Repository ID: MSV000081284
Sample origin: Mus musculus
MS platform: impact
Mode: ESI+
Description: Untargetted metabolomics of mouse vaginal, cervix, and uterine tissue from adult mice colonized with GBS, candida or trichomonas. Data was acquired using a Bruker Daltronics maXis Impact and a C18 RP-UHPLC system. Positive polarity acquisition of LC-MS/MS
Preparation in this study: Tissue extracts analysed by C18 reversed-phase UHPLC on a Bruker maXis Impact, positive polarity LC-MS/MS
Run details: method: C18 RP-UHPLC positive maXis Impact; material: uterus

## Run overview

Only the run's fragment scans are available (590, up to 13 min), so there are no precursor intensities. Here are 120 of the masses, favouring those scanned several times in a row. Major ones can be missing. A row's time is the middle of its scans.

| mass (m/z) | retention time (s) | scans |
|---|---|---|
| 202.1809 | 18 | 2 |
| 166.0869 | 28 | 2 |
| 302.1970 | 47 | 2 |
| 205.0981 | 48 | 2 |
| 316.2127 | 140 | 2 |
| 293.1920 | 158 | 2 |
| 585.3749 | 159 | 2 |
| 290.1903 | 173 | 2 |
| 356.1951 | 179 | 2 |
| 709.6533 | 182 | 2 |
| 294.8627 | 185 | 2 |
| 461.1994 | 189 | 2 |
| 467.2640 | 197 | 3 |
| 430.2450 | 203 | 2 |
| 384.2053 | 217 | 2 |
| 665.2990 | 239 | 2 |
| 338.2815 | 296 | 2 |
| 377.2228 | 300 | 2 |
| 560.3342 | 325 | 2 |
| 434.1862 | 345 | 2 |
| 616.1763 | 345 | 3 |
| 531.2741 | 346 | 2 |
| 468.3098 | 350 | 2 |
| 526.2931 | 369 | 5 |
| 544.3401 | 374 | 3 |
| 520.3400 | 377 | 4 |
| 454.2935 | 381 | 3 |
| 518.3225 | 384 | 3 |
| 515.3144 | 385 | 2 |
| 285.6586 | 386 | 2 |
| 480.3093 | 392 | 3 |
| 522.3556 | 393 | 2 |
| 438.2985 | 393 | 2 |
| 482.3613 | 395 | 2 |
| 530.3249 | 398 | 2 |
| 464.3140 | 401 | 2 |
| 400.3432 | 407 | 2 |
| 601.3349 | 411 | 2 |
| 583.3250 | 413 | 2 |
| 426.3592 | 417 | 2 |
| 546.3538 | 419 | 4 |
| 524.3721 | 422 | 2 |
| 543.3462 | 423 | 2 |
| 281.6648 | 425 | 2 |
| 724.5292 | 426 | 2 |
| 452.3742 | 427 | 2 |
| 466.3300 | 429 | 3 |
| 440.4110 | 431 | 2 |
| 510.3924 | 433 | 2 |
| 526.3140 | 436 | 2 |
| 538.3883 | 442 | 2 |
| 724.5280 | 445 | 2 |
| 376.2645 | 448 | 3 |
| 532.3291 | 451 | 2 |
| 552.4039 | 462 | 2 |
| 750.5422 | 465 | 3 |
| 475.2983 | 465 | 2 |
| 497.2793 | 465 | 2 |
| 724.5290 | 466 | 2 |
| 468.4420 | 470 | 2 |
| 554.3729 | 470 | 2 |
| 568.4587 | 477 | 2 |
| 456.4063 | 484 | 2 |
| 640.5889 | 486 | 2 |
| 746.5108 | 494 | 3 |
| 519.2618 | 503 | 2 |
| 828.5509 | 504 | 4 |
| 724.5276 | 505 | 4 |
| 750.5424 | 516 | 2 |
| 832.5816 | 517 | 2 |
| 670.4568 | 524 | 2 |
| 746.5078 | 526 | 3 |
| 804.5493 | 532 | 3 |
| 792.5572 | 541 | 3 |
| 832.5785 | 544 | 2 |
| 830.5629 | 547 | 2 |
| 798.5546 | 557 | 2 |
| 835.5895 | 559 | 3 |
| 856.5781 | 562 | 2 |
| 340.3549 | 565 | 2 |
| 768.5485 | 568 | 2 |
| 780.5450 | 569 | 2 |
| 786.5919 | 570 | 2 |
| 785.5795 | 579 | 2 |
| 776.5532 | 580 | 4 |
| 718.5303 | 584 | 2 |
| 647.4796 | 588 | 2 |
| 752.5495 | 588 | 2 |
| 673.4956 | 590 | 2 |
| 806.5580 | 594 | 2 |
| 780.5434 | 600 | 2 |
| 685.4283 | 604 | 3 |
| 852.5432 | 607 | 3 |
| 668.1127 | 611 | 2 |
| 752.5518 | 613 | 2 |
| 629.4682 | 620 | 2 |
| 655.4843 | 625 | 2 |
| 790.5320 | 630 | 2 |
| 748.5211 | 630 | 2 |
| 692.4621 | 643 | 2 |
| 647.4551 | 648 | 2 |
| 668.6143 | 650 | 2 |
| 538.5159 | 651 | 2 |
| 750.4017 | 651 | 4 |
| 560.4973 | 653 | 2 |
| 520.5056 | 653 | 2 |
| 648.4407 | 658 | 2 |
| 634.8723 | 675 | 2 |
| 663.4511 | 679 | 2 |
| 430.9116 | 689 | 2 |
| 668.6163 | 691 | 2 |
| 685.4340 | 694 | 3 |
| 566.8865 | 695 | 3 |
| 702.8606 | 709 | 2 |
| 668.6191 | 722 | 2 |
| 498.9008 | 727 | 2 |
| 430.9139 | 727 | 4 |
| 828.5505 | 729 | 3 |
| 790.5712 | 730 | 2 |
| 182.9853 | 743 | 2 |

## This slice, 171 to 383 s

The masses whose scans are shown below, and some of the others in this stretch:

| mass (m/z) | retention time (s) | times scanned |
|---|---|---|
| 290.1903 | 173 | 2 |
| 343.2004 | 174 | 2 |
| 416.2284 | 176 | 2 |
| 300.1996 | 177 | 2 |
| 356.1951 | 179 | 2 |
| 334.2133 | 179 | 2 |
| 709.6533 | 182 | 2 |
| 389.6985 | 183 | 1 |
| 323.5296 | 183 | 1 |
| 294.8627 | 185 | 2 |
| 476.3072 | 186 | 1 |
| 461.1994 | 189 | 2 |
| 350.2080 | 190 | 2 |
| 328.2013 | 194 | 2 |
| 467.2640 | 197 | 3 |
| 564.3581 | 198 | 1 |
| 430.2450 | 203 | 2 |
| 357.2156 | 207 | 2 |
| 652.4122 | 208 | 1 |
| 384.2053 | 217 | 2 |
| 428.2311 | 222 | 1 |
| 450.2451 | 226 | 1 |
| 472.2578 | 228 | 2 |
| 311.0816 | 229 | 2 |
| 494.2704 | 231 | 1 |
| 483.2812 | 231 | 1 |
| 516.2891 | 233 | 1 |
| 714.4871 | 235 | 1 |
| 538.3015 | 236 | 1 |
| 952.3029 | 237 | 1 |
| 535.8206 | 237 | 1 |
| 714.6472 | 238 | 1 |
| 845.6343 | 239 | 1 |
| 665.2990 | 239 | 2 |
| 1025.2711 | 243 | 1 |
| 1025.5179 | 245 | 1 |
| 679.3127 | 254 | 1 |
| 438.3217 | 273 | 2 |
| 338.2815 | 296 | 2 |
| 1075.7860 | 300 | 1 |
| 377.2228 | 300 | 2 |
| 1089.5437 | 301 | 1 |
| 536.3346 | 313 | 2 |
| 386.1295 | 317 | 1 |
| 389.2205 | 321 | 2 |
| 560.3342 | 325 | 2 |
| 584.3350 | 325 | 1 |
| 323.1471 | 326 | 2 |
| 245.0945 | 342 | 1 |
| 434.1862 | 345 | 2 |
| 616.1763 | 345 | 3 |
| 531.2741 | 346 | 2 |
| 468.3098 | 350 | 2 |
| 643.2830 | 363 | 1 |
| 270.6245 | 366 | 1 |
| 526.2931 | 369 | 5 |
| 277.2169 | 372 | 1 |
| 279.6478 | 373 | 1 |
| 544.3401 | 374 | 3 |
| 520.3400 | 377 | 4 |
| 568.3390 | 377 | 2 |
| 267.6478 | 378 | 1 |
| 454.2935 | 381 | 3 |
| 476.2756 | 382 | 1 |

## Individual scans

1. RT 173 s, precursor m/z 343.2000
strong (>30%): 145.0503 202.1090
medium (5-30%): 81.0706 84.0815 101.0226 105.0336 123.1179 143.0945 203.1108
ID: Small ions: 123.1179 C9H15+, 84.0815 C5H10N+, 81.0706 C6H9+.

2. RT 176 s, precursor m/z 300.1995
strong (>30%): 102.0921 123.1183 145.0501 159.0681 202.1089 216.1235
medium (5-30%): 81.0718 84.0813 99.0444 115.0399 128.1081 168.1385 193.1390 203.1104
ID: Probably not a sample metabolite as such: magnesium adduct ion, MgC12H31NO4Na+.

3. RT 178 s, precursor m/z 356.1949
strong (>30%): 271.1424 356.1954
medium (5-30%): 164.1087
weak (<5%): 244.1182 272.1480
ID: Likely formula C18H27N3O3 ([M+Na]+, ion C18H27N3NaO3+). This ion alone may not settle the call.
Peak assignments: 164.1087 C10H14NO+; 244.1182 C12H17N2NaO2+•; 271.1424 C14H20N2NaO2+ loss of C4H7NO; 356.1954 C18H27N3NaO3+ (precursor)

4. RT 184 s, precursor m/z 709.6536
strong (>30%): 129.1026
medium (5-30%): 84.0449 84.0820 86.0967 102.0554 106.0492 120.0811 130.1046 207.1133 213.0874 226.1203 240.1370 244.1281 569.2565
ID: Small ions: 120.0811 C8H10N+, 102.0554 C4H8NO2+, 86.0967 C5H12N+, 84.0820 C5H10N+, 84.0449 C4H6NO+. Commonly read as 86.0967 (leucine or isoleucine immonium), 84.0820 (lysine or pipecolate immonium), though other structures fit.

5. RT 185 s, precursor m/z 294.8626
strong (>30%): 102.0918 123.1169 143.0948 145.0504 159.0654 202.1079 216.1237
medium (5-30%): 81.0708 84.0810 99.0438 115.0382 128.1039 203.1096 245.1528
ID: Small ions: 84.0810 C5H10N+, 81.0708 C6H9+. Commonly read as 84.0810 (lysine or pipecolate immonium), though other structures fit.

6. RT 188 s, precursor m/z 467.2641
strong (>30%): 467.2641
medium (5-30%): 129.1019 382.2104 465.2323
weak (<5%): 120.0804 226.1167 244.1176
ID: Likely formula C24H36N4O4 ([M+Na]+, ion C24H36N4NaO4+). This scan alone may not settle the call.
Possible structures for C24H36N4O4 [M+Na]+ (probability): CC(C)NC(=O)N1CCC(CC(=O)O)C(CCN2CC3CC(C2)c2cccc(=O)n2C3)C1 0.10; CCCNC(=O)N(C)CC1Oc2ncc(C3=CCCC3)cc2C(=O)N(C(C)CO)CC1C 0.04; other 0.86
Peak assignments: 120.0804 C8H10N+; 129.1019 C6H13N2O+; 226.1167 C8H17N3NaO3+; 244.1176 C9H16N4O4+•; 382.2104 C20H29N3NaO3+ loss of C4H7NO; 467.2641 C24H36N4NaO4+ (precursor)

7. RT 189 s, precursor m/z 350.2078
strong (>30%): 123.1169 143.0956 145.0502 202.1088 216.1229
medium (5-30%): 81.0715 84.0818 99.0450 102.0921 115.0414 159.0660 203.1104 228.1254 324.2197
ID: Likely formula C18H27N3O4 ([M+H]+, ion C18H28N3O4+). This scan alone may not settle the call.
Possible structures for C18H27N3O4 [M+H]+ (probability): Leu-Ala-Phe, CC(C)CC(N)C(=O)NC(C)C(=O)NC(Cc1ccccc1)C(=O)O 0.06; Phe-Ala-Ile, CCC(C)C(NC(=O)C(C)NC(=O)C(N)Cc1ccccc1)C(=O)O 0.06; Phe-Ile-Ala, CCC(C)C(NC(=O)C(N)Cc1ccccc1)C(=O)NC(C)C(=O)O 0.04; Ala-Phe-Leu, CC(C)CC(NC(=O)C(Cc1ccccc1)NC(=O)C(C)N)C(=O)O 0.04; Phe-Leu-Ala, CC(C)CC(NC(=O)C(N)Cc1ccccc1)C(=O)NC(C)C(=O)O 0.04; other 0.76
Peak assignments: 84.0818 C5H10N+; 99.0450 C5H7O2+; 102.0921 C5H12NO+; 115.0414 C8H5N+•; 123.1169 C9H15+; 145.0502 C6H9O4+; 159.0660 C7H11O4+; 202.1088 C9H16NO4+; 216.1229 C10H18NO4+; 228.1254 C11H18NO4+

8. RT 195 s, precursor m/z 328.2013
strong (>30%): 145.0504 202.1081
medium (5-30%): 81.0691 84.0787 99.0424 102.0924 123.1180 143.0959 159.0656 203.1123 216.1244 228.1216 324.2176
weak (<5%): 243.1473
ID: Small ions: 123.1180 C9H15+, 102.0924 C5H12NO+.

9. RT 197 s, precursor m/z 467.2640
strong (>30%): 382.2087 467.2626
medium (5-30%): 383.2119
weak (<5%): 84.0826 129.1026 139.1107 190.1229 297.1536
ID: Tentative composition C24H36N4NaO4+.

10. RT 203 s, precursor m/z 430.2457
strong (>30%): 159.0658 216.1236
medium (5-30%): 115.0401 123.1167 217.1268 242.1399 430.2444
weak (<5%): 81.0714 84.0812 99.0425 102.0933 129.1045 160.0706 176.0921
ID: [M+H]+ of C21H35NO8, probably COC(=O)CCC(=O)OCCN1C(C)(C)CC(OC(=O)CCC(=O)OC)CC1(C)C.
Possible structures for C21H35NO8 [M+H]+ (probability): COC(=O)CCC(=O)OCCN1C(C)(C)CC(OC(=O)CCC(=O)OC)CC1(C)C 0.78; other 0.22
Peak assignments: 115.0401 C5H7O3+ from *C(=O)CCC(=O)OC; 123.1167 C9H15+; 159.0658 C7H11O4+ from *CCOC(=O)CCC(=O)OC; 216.1236 C10H18NO4+; 242.1399 C12H20NO4+; 430.2444 C21H36NO8+ (precursor)

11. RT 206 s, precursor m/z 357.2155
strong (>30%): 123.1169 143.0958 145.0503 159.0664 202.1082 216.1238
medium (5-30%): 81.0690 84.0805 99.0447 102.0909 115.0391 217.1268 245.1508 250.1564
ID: Probably not a sample metabolite as such: magnesium adduct ion, MgC17H34N2O2Cl+.

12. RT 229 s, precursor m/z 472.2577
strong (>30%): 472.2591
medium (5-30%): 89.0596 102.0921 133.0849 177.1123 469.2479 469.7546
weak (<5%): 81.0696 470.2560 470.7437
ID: Small ions: 102.0921 C5H12NO+, 89.0596 C4H9O2+, 81.0696 C6H9+. Commonly read as 89.0596 (polyethylene glycol unit), though other structures fit.

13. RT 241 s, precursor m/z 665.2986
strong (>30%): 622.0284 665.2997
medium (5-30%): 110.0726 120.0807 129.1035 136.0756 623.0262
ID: Small ions: 129.1035 C6H13N2O+, 120.0807 C8H10N+. Commonly read as 120.0807 (phenylalanine immonium), though other structures fit.

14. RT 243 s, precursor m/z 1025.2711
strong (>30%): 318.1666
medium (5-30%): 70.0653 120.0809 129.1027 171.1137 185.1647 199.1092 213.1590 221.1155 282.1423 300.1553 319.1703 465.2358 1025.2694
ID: Small ions: 171.1137 C8H15N2O2+, 120.0809 C8H10N+, 70.0653 C4H8N+. Commonly read as 120.0809 (phenylalanine immonium), though other structures fit.

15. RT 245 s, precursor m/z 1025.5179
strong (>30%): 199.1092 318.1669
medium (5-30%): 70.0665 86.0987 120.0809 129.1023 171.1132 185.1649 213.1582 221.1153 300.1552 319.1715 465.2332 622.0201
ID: Small ions: 120.0809 C8H10N+. Commonly read as 120.0809 (phenylalanine immonium), though other structures fit.

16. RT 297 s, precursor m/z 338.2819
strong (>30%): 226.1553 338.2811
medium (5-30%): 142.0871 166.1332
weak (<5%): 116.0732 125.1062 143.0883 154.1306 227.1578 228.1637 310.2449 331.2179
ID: Small ions: 142.0871 C7H12NO2+. Tentative formulas, best first: C19H36N3O2+, score 0.11.

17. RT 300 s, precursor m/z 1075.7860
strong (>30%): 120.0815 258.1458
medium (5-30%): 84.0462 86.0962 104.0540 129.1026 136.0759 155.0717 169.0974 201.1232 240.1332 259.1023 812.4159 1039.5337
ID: Small ions: 155.0717 C8H11O3+, 120.0815 C8H10N+, 86.0962 C5H12N+. Commonly read as 120.0815 (phenylalanine immonium), 86.0962 (leucine or isoleucine immonium), though other structures fit.

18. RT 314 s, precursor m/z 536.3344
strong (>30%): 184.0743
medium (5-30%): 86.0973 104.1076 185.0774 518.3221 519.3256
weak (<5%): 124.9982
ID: Likely formula C26H50NO8P ([M+H]+, ion C26H51NO8P+). Class: Glycerophospholipids.
Peak assignments: 86.0973 C5H12N+; 104.1076 C5H14NO+

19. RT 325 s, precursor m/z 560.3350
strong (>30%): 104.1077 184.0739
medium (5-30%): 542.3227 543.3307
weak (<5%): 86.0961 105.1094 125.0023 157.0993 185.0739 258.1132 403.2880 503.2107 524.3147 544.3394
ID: Probably LPC 20:4;O, C28H50NO8P, as [M+H]+.
Peak assignments: 104.1077 C5H14NO+; 524.3147 C28H47NO6P+ loss of 2 H2O

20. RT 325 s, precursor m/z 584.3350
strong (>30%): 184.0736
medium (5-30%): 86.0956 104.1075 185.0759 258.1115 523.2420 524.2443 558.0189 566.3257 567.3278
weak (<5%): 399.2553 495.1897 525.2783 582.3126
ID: Likely formula C30H50NO8P ([M+H]+, ion C30H51NO8P+). Class: Glycerophospholipids.
Peak assignments: 104.1075 C5H14NO+; 258.1115 C8H21NO6P+; 566.3257 C30H49NO7P+ loss of H2O

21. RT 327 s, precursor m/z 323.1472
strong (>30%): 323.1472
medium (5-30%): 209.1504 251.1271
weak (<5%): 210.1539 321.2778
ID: Tentative composition C15H24NaO6+. This scan alone may not settle the call.

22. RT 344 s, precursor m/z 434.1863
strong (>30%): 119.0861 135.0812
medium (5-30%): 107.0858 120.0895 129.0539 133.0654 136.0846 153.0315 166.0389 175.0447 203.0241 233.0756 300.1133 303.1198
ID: Small ions: 135.0812 C9H11O+, 119.0861 C9H11+, 107.0858 C8H11+.

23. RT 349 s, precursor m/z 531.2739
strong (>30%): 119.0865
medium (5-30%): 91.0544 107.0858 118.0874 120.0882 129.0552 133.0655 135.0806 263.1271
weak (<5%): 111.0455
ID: Small ions: 119.0865 C9H11+, 118.0874 C5H12NO2+, 107.0858 C8H11+, 91.0544 C7H7+.

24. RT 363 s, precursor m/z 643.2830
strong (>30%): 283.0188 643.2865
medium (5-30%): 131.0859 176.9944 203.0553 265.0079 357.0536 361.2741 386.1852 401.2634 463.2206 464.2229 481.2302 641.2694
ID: A weak lead: LPI 20:4, C29H49O12P, [M+Na]+.
Peak assignments: 131.0859 C10H11+; 203.0553 C8H11O6+; 283.0188 C6H13NaO9P+; 643.2865 C29H49NaO12P+ (precursor)

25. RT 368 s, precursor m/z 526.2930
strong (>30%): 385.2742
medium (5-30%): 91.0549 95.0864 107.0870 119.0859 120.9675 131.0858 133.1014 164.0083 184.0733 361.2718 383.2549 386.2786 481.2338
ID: The ion is C27H45NO7P+.

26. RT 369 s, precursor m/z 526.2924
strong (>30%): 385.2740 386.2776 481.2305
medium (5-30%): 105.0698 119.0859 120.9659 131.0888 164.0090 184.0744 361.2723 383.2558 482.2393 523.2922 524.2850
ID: Tentative composition C27H45NO7P+. This scan alone may not settle the call.

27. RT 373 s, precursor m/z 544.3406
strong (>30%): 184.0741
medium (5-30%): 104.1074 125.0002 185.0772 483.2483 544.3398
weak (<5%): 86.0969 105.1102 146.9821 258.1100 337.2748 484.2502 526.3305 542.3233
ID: Probably LPC 20:4, C28H50NO7P, as [M+H]+.
Peak assignments: 86.0969 C5H12N+; 104.1074 C5H14NO+; 125.0002 C2H6O4P+; 544.3398 C28H51NO7P+ (precursor)

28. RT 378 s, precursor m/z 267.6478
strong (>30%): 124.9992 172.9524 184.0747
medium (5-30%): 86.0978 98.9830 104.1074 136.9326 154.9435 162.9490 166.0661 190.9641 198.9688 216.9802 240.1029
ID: Likely inorganic or metal-containing ion. This scan alone may not settle the call.

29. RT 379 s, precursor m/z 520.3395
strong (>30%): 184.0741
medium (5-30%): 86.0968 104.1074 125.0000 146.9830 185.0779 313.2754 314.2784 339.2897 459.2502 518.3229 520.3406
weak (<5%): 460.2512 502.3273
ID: A weak lead: LPC 18:2, C26H50NO7P, [M+H]+.
Peak assignments: 86.0968 C5H12N+; 104.1074 C5H14NO+; 125.0000 C2H6O4P+; 313.2754 C19H37O3+; 339.2897 C21H39O3+; 520.3406 C26H51NO7P+ (precursor)

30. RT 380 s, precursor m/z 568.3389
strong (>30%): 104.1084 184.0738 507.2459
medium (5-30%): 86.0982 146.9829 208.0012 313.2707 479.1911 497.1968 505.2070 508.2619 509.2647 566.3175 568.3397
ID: Probably LPC 22:6, C30H50NO7P, as [M+H]+. This scan alone may not settle the call.
Peak assignments: 104.1084 C5H14NO+; 208.0012 C5H7NO6P+; 568.3397 C30H51NO7P+ (precursor)

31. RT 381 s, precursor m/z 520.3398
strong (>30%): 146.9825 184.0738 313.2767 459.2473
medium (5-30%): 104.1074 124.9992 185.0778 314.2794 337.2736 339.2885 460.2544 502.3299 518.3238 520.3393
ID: A weak lead: LPC 18:2, C26H50NO7P, [M+H]+.
Peak assignments: 104.1074 C5H14NO+; 313.2767 C19H37O3+; 337.2736 C21H37O3+; 502.3299 C26H49NO6P+ loss of H2O; 520.3393 C26H51NO7P+ (precursor)

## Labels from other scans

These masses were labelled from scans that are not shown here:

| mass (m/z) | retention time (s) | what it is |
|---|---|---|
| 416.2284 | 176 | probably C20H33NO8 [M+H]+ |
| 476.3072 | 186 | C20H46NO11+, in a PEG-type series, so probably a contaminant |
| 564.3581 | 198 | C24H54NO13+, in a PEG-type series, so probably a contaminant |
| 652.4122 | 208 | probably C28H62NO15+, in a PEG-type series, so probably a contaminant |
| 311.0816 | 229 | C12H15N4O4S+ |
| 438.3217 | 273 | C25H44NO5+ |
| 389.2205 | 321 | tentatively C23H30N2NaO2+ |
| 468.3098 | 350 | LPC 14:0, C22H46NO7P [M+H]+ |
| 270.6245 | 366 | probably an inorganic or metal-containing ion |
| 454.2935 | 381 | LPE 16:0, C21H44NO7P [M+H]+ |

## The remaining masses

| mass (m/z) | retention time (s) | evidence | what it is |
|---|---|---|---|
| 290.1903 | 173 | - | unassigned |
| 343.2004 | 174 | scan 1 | unassigned |
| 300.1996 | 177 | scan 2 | probably a magnesium adduct ion |
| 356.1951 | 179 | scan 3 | probably C18H27N3O3 [M+Na]+ |
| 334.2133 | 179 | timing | probably [M+H]+ of the molecule that gives 356.1951 (C18H27N3O3) |
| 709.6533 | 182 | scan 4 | unassigned |
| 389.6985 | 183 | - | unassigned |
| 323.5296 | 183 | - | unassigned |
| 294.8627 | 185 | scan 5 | unassigned |
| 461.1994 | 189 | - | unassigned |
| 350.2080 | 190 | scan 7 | probably C18H27N3O4 [M+H]+ |
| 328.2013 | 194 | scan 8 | unassigned |
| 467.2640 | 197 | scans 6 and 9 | probably C24H36N4O4 [M+Na]+ |
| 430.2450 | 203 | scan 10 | likely COC(=O)CCC(=O)OCCN1C(C)(C)CC(OC(=O)CCC(=O)OC)CC1(C)C, C21H35NO8 [M+H]+, usually a lab contaminant |
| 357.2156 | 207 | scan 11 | probably a magnesium adduct ion |
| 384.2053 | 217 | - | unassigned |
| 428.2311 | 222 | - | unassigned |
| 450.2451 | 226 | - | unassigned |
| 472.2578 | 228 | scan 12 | unassigned |
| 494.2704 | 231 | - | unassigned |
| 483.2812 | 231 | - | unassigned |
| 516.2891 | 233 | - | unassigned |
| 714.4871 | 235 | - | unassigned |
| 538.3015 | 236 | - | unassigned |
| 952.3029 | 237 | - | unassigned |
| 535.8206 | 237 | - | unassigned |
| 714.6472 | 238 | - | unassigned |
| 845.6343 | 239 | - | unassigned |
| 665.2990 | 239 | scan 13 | unassigned |
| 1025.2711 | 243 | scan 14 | unassigned |
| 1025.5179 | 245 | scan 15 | unassigned |
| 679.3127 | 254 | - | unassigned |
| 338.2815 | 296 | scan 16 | unassigned |
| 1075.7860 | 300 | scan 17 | unassigned |
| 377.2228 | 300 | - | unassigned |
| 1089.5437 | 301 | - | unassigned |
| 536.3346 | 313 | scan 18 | probably C26H50NO8P [M+H]+ |
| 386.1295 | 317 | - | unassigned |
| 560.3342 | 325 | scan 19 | likely LPC 20:4;O, C28H50NO8P [M+H]+ |
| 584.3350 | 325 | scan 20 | probably C30H50NO8P [M+H]+ |
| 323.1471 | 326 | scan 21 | tentatively C15H24NaO6+ |
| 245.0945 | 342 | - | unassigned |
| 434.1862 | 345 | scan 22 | unassigned |
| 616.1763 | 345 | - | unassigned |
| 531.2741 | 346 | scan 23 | unassigned |
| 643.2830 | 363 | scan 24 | tentatively LPI 20:4, C29H49O12P [M+Na]+ |
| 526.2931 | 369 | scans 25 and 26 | probably C27H45NO7P+ |
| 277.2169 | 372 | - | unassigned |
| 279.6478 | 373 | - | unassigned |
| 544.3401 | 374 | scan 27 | likely LPC 20:4, C28H50NO7P [M+H]+ |
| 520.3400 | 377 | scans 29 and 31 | tentatively LPC 18:2, C26H50NO7P [M+H]+ |
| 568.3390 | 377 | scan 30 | likely LPC 22:6, C30H50NO7P [M+H]+ |
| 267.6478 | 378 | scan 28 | probably an inorganic or metal-containing ion |
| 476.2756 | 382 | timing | probably [M+Na]+ of the molecule that gives 454.2935 (LPE 16:0) |

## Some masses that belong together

- At 179 s, 2 masses probably come from one molecule, C18H27N3O3: 356.1951 [M+Na]+ and 334.2133 [M+H]+.
- At 381 s, 2 masses probably come from one molecule, LPE 16:0 (C21H44NO7P): 454.2935 [M+H]+ and 476.2756 [M+Na]+.